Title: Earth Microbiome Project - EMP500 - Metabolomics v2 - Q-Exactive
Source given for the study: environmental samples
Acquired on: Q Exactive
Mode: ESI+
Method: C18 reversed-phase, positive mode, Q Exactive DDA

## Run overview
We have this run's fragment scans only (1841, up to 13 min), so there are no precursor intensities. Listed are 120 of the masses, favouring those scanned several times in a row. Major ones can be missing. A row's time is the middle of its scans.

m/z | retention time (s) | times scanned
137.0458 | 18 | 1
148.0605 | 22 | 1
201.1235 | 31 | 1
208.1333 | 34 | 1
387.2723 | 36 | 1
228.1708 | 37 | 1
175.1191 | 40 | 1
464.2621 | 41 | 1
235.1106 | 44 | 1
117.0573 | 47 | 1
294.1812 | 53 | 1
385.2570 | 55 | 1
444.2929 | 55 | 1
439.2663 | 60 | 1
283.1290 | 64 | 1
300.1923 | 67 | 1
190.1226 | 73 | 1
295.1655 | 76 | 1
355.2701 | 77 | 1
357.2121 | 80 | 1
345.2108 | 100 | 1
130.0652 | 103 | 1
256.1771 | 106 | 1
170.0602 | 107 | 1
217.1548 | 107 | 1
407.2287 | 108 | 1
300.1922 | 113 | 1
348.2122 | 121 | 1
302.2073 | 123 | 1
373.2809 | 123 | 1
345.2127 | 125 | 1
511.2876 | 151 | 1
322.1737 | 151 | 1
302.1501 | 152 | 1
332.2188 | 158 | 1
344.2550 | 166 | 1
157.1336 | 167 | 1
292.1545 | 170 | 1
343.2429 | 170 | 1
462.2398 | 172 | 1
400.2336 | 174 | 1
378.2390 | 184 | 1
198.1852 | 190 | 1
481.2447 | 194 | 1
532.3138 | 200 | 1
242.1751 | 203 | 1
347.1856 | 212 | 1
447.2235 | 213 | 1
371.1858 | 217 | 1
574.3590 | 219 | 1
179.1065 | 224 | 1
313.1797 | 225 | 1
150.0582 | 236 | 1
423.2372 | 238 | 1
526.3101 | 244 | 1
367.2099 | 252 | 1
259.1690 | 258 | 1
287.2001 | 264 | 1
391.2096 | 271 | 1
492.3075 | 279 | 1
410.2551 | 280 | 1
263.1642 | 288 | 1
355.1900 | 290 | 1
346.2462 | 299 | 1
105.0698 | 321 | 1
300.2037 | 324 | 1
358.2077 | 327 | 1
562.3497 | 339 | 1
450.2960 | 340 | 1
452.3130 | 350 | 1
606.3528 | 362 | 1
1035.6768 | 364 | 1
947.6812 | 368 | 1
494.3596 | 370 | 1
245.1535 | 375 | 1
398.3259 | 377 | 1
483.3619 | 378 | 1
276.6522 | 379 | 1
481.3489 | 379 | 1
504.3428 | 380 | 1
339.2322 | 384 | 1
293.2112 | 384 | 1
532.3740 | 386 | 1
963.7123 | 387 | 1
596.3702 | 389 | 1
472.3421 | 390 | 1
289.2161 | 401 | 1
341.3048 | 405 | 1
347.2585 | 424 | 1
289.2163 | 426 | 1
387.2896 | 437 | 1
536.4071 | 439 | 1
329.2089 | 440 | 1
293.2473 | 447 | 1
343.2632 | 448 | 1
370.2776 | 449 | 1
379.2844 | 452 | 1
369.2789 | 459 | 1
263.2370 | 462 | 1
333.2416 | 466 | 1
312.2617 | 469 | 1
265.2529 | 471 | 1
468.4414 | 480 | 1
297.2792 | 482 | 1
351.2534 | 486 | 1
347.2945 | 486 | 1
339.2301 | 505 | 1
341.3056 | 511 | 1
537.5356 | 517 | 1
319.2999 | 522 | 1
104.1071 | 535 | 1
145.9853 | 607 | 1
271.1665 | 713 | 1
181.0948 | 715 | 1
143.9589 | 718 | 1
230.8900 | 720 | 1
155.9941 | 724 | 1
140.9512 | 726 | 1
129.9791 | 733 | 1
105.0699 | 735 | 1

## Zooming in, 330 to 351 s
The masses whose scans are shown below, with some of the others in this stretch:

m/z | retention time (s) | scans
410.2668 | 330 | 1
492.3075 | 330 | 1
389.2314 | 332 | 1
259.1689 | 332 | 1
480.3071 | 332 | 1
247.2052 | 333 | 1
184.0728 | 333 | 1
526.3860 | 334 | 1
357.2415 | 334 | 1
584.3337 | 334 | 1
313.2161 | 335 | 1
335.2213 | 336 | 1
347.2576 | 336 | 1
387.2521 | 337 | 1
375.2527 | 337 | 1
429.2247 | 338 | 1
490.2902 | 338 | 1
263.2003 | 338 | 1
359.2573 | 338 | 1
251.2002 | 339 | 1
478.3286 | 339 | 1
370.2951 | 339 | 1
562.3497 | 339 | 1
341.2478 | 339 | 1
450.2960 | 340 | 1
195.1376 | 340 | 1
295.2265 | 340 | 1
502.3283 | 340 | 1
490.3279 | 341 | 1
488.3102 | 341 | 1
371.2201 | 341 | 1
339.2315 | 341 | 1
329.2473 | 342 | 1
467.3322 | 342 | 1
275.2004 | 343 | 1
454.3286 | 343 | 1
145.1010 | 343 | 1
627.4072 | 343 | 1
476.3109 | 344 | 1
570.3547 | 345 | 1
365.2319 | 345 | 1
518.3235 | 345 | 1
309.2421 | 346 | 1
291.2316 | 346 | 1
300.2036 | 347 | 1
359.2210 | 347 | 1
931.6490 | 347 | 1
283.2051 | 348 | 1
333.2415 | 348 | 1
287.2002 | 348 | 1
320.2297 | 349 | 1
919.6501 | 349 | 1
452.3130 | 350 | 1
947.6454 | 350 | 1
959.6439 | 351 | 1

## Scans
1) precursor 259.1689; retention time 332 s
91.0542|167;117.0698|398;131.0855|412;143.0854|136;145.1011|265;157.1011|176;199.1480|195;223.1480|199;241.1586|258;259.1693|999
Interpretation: The ion is C17H23O2+. (p = 1.00).
Fragment ions:
- 91.0542 C7H7+
- 117.0698 C9H9+
- 131.0855 C10H11+
- 143.0854 C11H11+
- 145.1011 C11H13+
- 157.1011 C12H13+
- 199.1480 C15H19+
- 223.1480 C17H19+
- 241.1586 C17H21O+
- 259.1693 C17H23O2+ (precursor)

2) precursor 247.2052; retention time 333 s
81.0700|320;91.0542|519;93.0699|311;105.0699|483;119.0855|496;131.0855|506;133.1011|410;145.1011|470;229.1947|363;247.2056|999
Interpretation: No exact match. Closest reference: FA 20:4;O ([M+H-H2O]+ 303.2319), shifted by -56.0262 (-C3H4O). Ion formula C17H27O+. The formula is firmer than the structure.
Fragment ions:
- 81.0700 C6H9+
- 91.0542 C7H7+
- 93.0699 C7H9+
- 105.0699 C8H9+
- 119.0855 C9H11+
- 131.0855 C10H11+
- 133.1011 C10H13+
- 145.1011 C11H13+
- 229.1947 C17H25+
- 247.2056 C17H27O+ (precursor)

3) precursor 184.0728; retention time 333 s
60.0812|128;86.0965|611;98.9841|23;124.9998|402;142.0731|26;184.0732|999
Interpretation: The ion is C5H15NO4P+. Possibly formed in the source. (p = 1.00).
Fragment ions:
- 60.0812 C3H10N+
- 86.0965 C5H12N+
- 124.9998 C2H6O4P+
- 184.0732 C5H15NO4P+ (precursor)

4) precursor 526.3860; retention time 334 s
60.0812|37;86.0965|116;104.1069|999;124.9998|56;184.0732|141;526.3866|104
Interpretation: The ion is C26H57NO7P+. (p = 1.00). Likely class: Glycerophospholipids.
Fragment ions:
- 86.0965 C5H12N+
- 104.1069 C5H14NO+
- 124.9998 C2H6O4P+
- 184.0732 C5H15NO4P+
- 526.3866 C26H57NO7P+ (precursor)

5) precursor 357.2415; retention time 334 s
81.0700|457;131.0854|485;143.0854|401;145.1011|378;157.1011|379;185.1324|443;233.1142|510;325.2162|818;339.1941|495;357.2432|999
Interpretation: Best ion formula, uncertain: C23H33O3+. (p = 0.83).
Fragment ions:
- 81.0700 C6H9+
- 131.0854 C10H11+
- 143.0854 C11H11+
- 145.1011 C11H13+
- 157.1011 C12H13+
- 185.1324 C14H17+
- 325.2162 C22H29O2+
- 357.2432 C23H33O3+ (precursor)

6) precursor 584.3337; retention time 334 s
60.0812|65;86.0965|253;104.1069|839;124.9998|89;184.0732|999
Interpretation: A weak lead: LPC 22:6;O, C30H50NO8P, [M+H]+. (p = 0.59).
Fragment ions:
- 60.0812 C3H10N+
- 86.0965 C5H12N+
- 104.1069 C5H14NO+
- 124.9998 C2H6O4P+
- 184.0732 C5H15NO4P+

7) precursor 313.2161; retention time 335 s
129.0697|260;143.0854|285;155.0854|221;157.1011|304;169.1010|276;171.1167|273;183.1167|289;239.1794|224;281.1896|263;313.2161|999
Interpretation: The ion is C21H29O2+. (p = 1.00).
Fragment ions:
- 129.0697 C10H9+
- 143.0854 C11H11+
- 155.0854 C12H11+
- 157.1011 C12H13+
- 169.1010 C13H13+
- 171.1167 C13H15+
- 183.1167 C14H15+
- 239.1794 C18H23+
- 281.1896 C20H25O+
- 313.2161 C21H29O2+ (precursor)

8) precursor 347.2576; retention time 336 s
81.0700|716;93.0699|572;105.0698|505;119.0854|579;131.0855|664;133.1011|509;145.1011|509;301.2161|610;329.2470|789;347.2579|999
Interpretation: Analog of 9-hydroxy-1,4a-dimethyl-7-propan-2-yl-2,3,4,9,10,10a-hexahydrophenanthrene-1-carboxylic acid (CC(C)c1ccc2c(c1)C(O)CC1C(C)(C(=O)O)CCCC21C); mass difference +30.0470, +C2H6. Likely C22H34O3, observed as [M+H]+. Treat the relationship as a lead only.
Fragment ions:
- 81.0700 C6H9+
- 93.0699 C7H9+
- 105.0698 C8H9+
- 119.0854 C9H11+
- 131.0855 C10H11+
- 133.1011 C10H13+
- 145.1011 C11H13+
- 347.2579 C22H35O3+ (precursor)

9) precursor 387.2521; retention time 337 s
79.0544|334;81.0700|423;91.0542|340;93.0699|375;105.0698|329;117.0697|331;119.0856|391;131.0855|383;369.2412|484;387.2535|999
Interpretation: The ion is C24H35O4+. (p = 1.00).
Fragment ions:
- 79.0544 C6H7+
- 81.0700 C6H9+
- 91.0542 C7H7+
- 93.0699 C7H9+
- 105.0698 C8H9+
- 117.0697 C9H9+
- 119.0856 C9H11+
- 131.0855 C10H11+
- 369.2412 C24H33O3+
- 387.2535 C24H35O4+ (precursor)

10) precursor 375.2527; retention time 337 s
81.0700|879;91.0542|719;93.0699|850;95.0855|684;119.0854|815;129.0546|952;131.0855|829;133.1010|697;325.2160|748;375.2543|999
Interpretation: The ion is C23H35O4+. (p = 1.00).
Fragment ions:
- 81.0700 C6H9+
- 91.0542 C7H7+
- 93.0699 C7H9+
- 95.0855 C7H11+
- 119.0854 C9H11+
- 129.0546 C6H9O3+
- 131.0855 C10H11+
- 133.1010 C10H13+
- 325.2160 C22H29O2+
- 375.2543 C23H35O4+ (precursor)

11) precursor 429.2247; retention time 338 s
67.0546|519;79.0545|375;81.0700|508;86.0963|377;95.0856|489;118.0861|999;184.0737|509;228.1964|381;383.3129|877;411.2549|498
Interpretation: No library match. No confident formula. By mass alone: 118.0861 C5H12NO2+, 95.0856 C7H11+, 86.0963 C5H12N+, 81.0700 C6H9+, 79.0545 C6H7+, 67.0546 C5H7+.

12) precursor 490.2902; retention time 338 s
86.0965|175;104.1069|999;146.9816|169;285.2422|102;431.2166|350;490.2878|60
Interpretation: Lipid LPC 14:0 (C22H46NO7P, [M+Na]+), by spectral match. Branching and the place of the chain on the backbone are not determined. (lysophosphatidylcholine).
Fragment ions:
- 86.0965 C5H12N+
- 104.1069 C5H14NO+
- 146.9816 C2H5NaO4P+
- 285.2422 C17H33O3+
- 431.2166 C19H37NaO7P+
- 490.2878 C22H46NNaO7P+ (precursor)

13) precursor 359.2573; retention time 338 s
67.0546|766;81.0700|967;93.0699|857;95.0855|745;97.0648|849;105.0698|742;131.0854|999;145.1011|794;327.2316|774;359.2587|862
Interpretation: The ion is C23H35O3+. (p = 1.00).
Fragment ions:
- 67.0546 C5H7+
- 81.0700 C6H9+
- 93.0699 C7H9+
- 95.0855 C7H11+
- 97.0648 C6H9O+
- 105.0698 C8H9+
- 131.0854 C10H11+
- 145.1011 C11H13+
- 327.2316 C22H31O2+
- 359.2587 C23H35O3+ (precursor)

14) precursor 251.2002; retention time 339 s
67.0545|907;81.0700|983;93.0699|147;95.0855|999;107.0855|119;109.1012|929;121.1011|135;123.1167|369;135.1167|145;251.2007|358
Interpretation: The ion is C16H27O2+. (p = 1.00). Likely class: Fatty Acyls.
Fragment ions:
- 67.0545 C5H7+
- 81.0700 C6H9+
- 93.0699 C7H9+
- 95.0855 C7H11+
- 107.0855 C8H11+
- 109.1012 C8H13+
- 121.1011 C9H13+
- 123.1167 C9H15+
- 135.1167 C10H15+
- 251.2007 C16H27O2+ (precursor)

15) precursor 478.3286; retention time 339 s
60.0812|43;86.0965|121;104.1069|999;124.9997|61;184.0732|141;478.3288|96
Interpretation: Probably LPC O-16:2, C24H48NO6P, as [M+H]+. (p = 0.80).
Fragment ions:
- 60.0812 C3H10N+
- 86.0965 C5H12N+
- 104.1069 C5H14NO+
- 124.9997 C2H6O4P+
- 184.0732 C5H15NO4P+
- 478.3288 C24H49NO6P+ (precursor)

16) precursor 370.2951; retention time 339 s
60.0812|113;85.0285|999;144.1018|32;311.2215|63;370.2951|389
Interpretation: Ion C21H40NO4+, likely [M]+ of C21H40NO4; structure open. (p = 0.89). Likely class: Fatty Acyls.
Fragment ions:
- 60.0812 C3H10N+
- 85.0285 C4H5O2+
- 311.2215 C18H31O4+
- 370.2951 C21H40NO4+ (precursor)

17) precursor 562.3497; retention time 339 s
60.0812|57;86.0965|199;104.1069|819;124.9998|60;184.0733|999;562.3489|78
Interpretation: Probably PC 20:2, C28H52NO8P, as [M+H]+. (p = 0.83).
Fragment ions:
- 60.0812 C3H10N+
- 86.0965 C5H12N+
- 104.1069 C5H14NO+
- 124.9998 C2H6O4P+
- 184.0733 C5H15NO4P+
- 562.3489 C28H53NO8P+ (precursor)

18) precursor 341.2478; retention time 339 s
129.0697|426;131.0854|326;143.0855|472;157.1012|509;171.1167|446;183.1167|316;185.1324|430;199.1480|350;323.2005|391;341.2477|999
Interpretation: The ion is C23H33O2+. (p = 1.00).
Fragment ions:
- 129.0697 C10H9+
- 131.0854 C10H11+
- 143.0855 C11H11+
- 157.1012 C12H13+
- 171.1167 C13H15+
- 183.1167 C14H15+
- 185.1324 C14H17+
- 199.1480 C15H19+
- 341.2477 C23H33O2+ (precursor)

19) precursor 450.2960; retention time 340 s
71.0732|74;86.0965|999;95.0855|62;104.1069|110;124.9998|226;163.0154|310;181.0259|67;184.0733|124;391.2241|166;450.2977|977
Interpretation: The ion is C22H45NO6P+. (p = 0.98). Likely class: Glycerophospholipids.
Fragment ions:
- 86.0965 C5H12N+
- 95.0855 C7H11+
- 104.1069 C5H14NO+
- 124.9998 C2H6O4P+
- 163.0154 C5H8O4P+
- 181.0259 C5H10O5P+
- 184.0733 C5H15NO4P+
- 391.2241 C19H36O6P+
- 450.2977 C22H45NO6P+ (precursor)

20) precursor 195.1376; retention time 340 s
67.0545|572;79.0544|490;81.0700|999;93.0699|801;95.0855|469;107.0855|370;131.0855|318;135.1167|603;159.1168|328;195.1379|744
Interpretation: The ion is C12H19O2+. (p = 1.00).
Fragment ions:
- 67.0545 C5H7+
- 79.0544 C6H7+
- 81.0700 C6H9+
- 93.0699 C7H9+
- 95.0855 C7H11+
- 107.0855 C8H11+
- 131.0855 C10H11+
- 135.1167 C10H15+
- 159.1168 C12H15+
- 195.1379 C12H19O2+ (precursor)

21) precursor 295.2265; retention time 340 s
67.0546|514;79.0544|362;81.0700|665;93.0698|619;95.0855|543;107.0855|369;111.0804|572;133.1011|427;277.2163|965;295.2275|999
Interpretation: The ion is C18H31O3+. (p = 1.00).
Fragment ions:
- 67.0546 C5H7+
- 79.0544 C6H7+
- 81.0700 C6H9+
- 93.0698 C7H9+
- 95.0855 C7H11+
- 107.0855 C8H11+
- 111.0804 C7H11O+
- 133.1011 C10H13+
- 277.2163 C18H29O2+
- 295.2275 C18H31O3+ (precursor)

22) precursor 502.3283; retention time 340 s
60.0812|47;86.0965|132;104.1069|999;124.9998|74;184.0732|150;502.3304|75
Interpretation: Ion C24H50NNaO6P+, likely [M+Na]+ of C24H50NO6P; structure open. (p = 0.94). Likely class: Glycerophospholipids.
Fragment ions:
- 60.0812 C3H10N+
- 86.0965 C5H12N+
- 104.1069 C5H14NO+
- 502.3304 C24H50NNaO6P+ (precursor)

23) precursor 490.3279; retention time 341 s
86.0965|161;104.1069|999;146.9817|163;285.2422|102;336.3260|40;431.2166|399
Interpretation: A weak lead: LPC 17:1, C25H50NO7P, [M+H-H2O]+. (p = 0.60).
Fragment ions:
- 86.0965 C5H12N+
- 104.1069 C5H14NO+
- 285.2422 C17H33O3+
- 336.3260 C22H42NO+

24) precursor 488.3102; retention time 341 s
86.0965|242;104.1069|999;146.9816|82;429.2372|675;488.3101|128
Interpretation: Ion C23H48NNaO6P+, likely [M+Na]+ of C23H48NO6P; structure open. (p = 0.97). Likely class: Glycerophospholipids.
Fragment ions:
- 86.0965 C5H12N+
- 104.1069 C5H14NO+
- 146.9816 C2H5NaO4P+
- 429.2372 C20H39NaO6P+
- 488.3101 C23H48NNaO6P+ (precursor)

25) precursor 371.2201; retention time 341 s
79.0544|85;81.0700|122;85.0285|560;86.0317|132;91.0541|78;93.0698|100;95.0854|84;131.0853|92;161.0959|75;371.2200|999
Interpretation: Best ion formula, uncertain: C21H32NaO4+. Another ion of the same compound would help confirm this. (p = 0.83).
Fragment ions:
- 79.0544 C6H7+
- 81.0700 C6H9+
- 85.0285 C4H5O2+
- 91.0541 C7H7+
- 93.0698 C7H9+
- 95.0854 C7H11+
- 131.0853 C10H11+
- 161.0959 C11H13O+
- 371.2200 C21H32NaO4+ (precursor)

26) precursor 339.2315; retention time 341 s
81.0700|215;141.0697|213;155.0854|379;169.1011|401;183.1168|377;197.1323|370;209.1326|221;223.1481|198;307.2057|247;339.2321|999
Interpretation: The ion is C23H31O2+. (p = 1.00).
Fragment ions:
- 81.0700 C6H9+
- 141.0697 C11H9+
- 155.0854 C12H11+
- 169.1011 C13H13+
- 183.1168 C14H15+
- 197.1323 C15H17+
- 209.1326 C16H17+
- 223.1481 C17H19+
- 307.2057 C22H27O+
- 339.2321 C23H31O2+ (precursor)

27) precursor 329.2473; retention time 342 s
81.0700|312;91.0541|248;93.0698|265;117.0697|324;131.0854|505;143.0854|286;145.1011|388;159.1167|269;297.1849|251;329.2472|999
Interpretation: Probably FA 22:5;O, C22H34O3, as [M+H-H2O]+. (p = 0.79).
Fragment ions:
- 81.0700 C6H9+
- 91.0541 C7H7+
- 93.0698 C7H9+
- 117.0697 C9H9+
- 131.0854 C10H11+
- 143.0854 C11H11+
- 145.1011 C11H13+
- 159.1167 C12H15+
- 329.2472 C22H33O2+ (precursor)

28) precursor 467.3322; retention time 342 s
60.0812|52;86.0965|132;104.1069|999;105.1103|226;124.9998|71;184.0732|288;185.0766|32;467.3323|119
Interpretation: A weak lead: LPC O-15:1, C23H48NO6P, [M+H]+. The selected precursor is its M+1 isotope peak. (p = 0.63)

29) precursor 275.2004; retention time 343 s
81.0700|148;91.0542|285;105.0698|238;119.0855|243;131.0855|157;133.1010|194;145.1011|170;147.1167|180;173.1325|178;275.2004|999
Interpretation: The ion is C18H27O2+. (p = 1.00). Likely class: Fatty Acyls.
Fragment ions:
- 81.0700 C6H9+
- 91.0542 C7H7+
- 105.0698 C8H9+
- 119.0855 C9H11+
- 131.0855 C10H11+
- 133.1010 C10H13+
- 145.1011 C11H13+
- 147.1167 C11H15+
- 173.1325 C13H17+
- 275.2004 C18H27O2+ (precursor)

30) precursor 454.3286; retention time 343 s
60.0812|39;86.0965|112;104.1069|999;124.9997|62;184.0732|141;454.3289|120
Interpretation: Probably LPC O-14:0, C22H48NO6P, as [M+H]+. (p = 0.81).
Fragment ions:
- 86.0965 C5H12N+
- 104.1069 C5H14NO+
- 124.9997 C2H6O4P+
- 184.0732 C5H15NO4P+
- 454.3289 C22H49NO6P+ (precursor)

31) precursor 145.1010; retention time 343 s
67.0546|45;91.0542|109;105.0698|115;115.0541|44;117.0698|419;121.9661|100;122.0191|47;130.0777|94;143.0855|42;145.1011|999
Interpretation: The ion is C11H13+. (p = 1.00).
Fragment ions:
- 67.0546 C5H7+
- 91.0542 C7H7+
- 105.0698 C8H9+
- 115.0541 C9H7+
- 117.0698 C9H9+
- 130.0777 C10H10+•
- 145.1011 C11H13+ (precursor)

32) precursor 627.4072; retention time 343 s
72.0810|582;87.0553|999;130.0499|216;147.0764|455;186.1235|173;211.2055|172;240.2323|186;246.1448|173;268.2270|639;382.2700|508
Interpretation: Ion C30H55N6O8+, likely [M+H]+ of C30H54N6O8; structure open. (p = 0.99). Likely class: Polypeptides.
Fragment ions:
- 72.0810 C4H10N+
- 87.0553 C3H7N2O+
- 130.0499 C5H8NO3+
- 147.0764 C5H11N2O3+
- 186.1235 C8H16N3O2+
- 211.2055 C14H27O+
- 240.2323 C15H30NO+
- 246.1448 C10H20N3O4+
- 268.2270 C16H30NO2+
- 382.2700 C20H36N3O4+
Chance of each structure for C30H54N6O8 [M+H]+:
- CCCCCCCCCCCCCC(=O)NCC(=O)NC(CC(N)=O)C(=O)NC(C(=O)NC(CCC(N)=O)C(=O)O)C(C)C (in silico) 18%
- none of these 82%

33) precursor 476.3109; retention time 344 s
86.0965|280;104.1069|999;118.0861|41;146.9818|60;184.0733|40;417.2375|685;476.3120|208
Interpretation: Comes out with scan 30, and the two masses fit one molecule, C22H48NO6P, as [M+H]+ there and [M+Na]+ here. Probably LPC O-14:0, C22H48NO6P, as [M+Na]+. (p = 0.83).
Fragment ions:
- 86.0965 C5H12N+
- 104.1069 C5H14NO+
- 118.0861 C5H12NO2+
- 146.9818 C2H5NaO4P+
- 417.2375 C19H39NaO6P+
- 476.3120 C22H48NNaO6P+ (precursor)

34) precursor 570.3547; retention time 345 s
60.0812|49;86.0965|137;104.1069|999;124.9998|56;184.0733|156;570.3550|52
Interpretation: Ion C30H53NO7P+, likely [M+H]+ of C30H52NO7P; structure open. (p = 0.97). Likely class: Glycerophospholipids.
Fragment ions:
- 60.0812 C3H10N+
- 86.0965 C5H12N+
- 104.1069 C5H14NO+
- 124.9998 C2H6O4P+
- 184.0733 C5H15NO4P+
- 570.3550 C30H53NO7P+ (precursor)

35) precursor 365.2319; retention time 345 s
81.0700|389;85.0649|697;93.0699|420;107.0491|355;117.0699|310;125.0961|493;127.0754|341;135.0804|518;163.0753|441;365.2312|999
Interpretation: Best ion formula, uncertain: C21H33O5+. (p = 0.85).
Fragment ions:
- 81.0700 C6H9+
- 85.0649 C5H9O+
- 93.0699 C7H9+
- 107.0491 C7H7O+
- 117.0699 C9H9+
- 125.0961 C8H13O+
- 127.0754 C7H11O2+
- 135.0804 C9H11O+
- 163.0753 C10H11O2+
- 365.2312 C21H33O5+ (precursor)

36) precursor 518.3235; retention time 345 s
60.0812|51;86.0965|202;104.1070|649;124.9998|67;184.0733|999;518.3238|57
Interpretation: Level 3: LPC 18:3 | C26H48NO7P | [M+H]+. Double-bond position and branching are not determined.
Fragment ions:
- 60.0812 C3H10N+
- 86.0965 C5H12N+
- 104.1070 C5H14NO+
- 124.9998 C2H6O4P+
- 184.0733 C5H15NO4P+
- 518.3238 C26H49NO7P+ (precursor)

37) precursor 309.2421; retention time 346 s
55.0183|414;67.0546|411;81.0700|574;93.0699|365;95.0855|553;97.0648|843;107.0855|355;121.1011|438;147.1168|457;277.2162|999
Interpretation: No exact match. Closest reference: FA 18:1;O methyl ester ([M+H-H2O]+ 295.2632), shifted by +13.9793 (+O -H2). Ion formula C19H33O3+. The link is tentative.
Fragment ions:
- 67.0546 C5H7+
- 81.0700 C6H9+
- 93.0699 C7H9+
- 95.0855 C7H11+
- 97.0648 C6H9O+
- 107.0855 C8H11+
- 121.1011 C9H13+
- 147.1168 C11H15+
- 277.2162 C18H29O2+

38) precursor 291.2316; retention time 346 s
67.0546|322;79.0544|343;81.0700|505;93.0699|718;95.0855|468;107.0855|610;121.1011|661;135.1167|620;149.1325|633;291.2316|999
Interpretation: The ion is C19H31O2+. (p = 1.00). Likely class: Fatty Acyls.
Fragment ions:
- 67.0546 C5H7+
- 79.0544 C6H7+
- 81.0700 C6H9+
- 93.0699 C7H9+
- 95.0855 C7H11+
- 107.0855 C8H11+
- 121.1011 C9H13+
- 135.1167 C10H15+
- 149.1325 C11H17+
- 291.2316 C19H31O2+ (precursor)

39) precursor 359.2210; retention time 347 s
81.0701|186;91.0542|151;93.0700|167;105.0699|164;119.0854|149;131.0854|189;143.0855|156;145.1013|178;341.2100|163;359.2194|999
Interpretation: [M+H]+ of C22H30O4. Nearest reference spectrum Canrenoic acid, CC12CCC(=O)C=C1C=CC1C2CCC2(C)C1CCC2(O)CCC(=O)O; the fit is partial, so an isomer is as likely. Compound class: Lipids and lipid-like molecules / Steroids and steroid derivatives.
Fragment ions:
- 81.0701 C6H9+
- 91.0542 C7H7+
- 93.0700 C7H9+
- 105.0699 C8H9+
- 119.0854 C9H11+
- 131.0854 C10H11+
- 143.0855 C11H11+
- 145.1013 C11H13+
- 359.2194 C22H31O4+ (precursor)

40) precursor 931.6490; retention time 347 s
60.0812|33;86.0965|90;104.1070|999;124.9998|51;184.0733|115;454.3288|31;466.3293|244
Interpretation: A weak lead: LPC O-15:1, C23H48NO6P, [2M+H]+. Another ion of the same compound would help confirm this. (p = 0.56).
Fragment ions:
- 86.0965 C5H12N+
- 104.1070 C5H14NO+
- 124.9998 C2H6O4P+
- 184.0733 C5H15NO4P+
- 466.3293 C23H49NO6P+

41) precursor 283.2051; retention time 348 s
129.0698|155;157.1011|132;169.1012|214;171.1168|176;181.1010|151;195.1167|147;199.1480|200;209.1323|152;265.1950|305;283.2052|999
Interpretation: The ion is C20H27O+. (p = 1.00).
Fragment ions:
- 129.0698 C10H9+
- 157.1011 C12H13+
- 169.1012 C13H13+
- 171.1168 C13H15+
- 181.1010 C14H13+
- 195.1167 C15H15+
- 199.1480 C15H19+
- 209.1323 C16H17+
- 265.1950 C20H25+
- 283.2052 C20H27O+ (precursor)

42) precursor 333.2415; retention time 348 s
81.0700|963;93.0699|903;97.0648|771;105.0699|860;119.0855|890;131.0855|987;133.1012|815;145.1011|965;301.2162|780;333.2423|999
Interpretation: The ion is C21H33O3+. (p = 1.00).
Fragment ions:
- 81.0700 C6H9+
- 93.0699 C7H9+
- 97.0648 C6H9O+
- 105.0699 C8H9+
- 119.0855 C9H11+
- 131.0855 C10H11+
- 133.1012 C10H13+
- 145.1011 C11H13+
- 301.2162 C20H29O2+
- 333.2423 C21H33O3+ (precursor)

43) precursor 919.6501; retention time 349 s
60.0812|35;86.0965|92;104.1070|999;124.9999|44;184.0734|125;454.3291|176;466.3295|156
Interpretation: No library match. No confident formula. By mass alone: 104.1070 C5H14NO+, 86.0965 C5H12N+.

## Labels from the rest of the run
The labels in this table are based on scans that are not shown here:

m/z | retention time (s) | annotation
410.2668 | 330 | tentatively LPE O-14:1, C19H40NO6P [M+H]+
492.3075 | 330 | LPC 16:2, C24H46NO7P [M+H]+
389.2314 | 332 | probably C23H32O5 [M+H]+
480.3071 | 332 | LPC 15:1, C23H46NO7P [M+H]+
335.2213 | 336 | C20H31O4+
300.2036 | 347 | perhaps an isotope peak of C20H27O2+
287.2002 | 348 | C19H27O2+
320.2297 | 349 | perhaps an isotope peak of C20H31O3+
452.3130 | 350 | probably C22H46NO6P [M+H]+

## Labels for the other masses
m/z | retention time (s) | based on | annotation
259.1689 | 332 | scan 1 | C17H23O2+
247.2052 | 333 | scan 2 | C17H27O+
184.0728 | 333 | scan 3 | C5H15NO4P+
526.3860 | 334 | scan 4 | C26H57NO7P+
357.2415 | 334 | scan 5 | tentatively C23H33O3+
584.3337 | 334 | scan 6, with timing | tentatively LPC 22:6;O, C30H50NO8P [M+H]+, though it may just be [M+Na]+ of the molecule that gives 562.3497 (likely PC 20:2)
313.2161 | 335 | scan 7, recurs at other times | C21H29O2+ (perhaps background, or a peak's tail)
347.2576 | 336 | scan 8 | probably C22H34O3 [M+H]+
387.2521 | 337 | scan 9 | C24H35O4+
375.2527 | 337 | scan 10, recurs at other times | C23H35O4+ (perhaps background, or a peak's tail)
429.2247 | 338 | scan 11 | no label
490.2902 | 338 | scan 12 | putatively LPC 14:0, C22H46NO7P [M+Na]+
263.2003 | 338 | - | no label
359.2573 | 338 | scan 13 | C23H35O3+
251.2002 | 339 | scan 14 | C16H27O2+
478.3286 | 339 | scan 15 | likely LPC O-16:2, C24H48NO6P [M+H]+
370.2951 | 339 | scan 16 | probably C21H40NO4 [M]+
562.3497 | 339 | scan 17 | likely PC 20:2, C28H52NO8P [M+H]+
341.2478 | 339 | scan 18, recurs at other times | C23H33O2+ (perhaps background, or a peak's tail)
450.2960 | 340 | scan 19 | C22H45NO6P+
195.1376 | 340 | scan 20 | C12H19O2+
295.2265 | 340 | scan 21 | C18H31O3+
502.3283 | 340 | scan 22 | probably C24H50NO6P [M+Na]+
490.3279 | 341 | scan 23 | tentatively LPC 17:1, C25H50NO7P [M+H-H2O]+
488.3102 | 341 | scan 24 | probably C23H48NO6P [M+Na]+
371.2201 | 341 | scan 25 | tentatively C21H32NaO4+
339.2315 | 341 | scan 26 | C23H31O2+
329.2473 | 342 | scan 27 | likely FA 22:5;O, C22H34O3 [M+H-H2O]+
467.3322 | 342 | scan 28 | perhaps an isotope peak of C23H49NO6P+
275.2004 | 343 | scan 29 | C18H27O2+
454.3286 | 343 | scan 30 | likely LPC O-14:0, C22H48NO6P [M+H]+
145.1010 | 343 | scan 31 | C11H13+
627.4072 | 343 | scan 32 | probably C30H54N6O8 [M+H]+
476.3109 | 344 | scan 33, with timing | probably [M+Na]+ of the molecule that gives 454.3286 (likely LPC O-14:0)
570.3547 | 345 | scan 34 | probably C30H52NO7P [M+H]+
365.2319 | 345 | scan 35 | tentatively C21H33O5+
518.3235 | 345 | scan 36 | LPC 18:3, C26H48NO7P [M+H]+
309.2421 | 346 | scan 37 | C19H33O3+
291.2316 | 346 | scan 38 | C19H31O2+
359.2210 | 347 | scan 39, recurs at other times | tentatively Canrenoic acid or an isomer, C22H30O4 [M+H]+ (perhaps background, or a peak's tail)
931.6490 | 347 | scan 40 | tentatively LPC O-15:1, C23H48NO6P [2M+H]+
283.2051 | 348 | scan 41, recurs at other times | C20H27O+ (perhaps background, or a peak's tail)
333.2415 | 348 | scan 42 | C21H33O3+
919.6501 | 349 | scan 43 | no label
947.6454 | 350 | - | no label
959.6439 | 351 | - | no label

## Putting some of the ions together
- At 343 s, 2 masses probably come from one molecule, likely LPC O-14:0 (C22H48NO6P): 454.3286 [M+H]+ and 476.3109 [M+Na]+.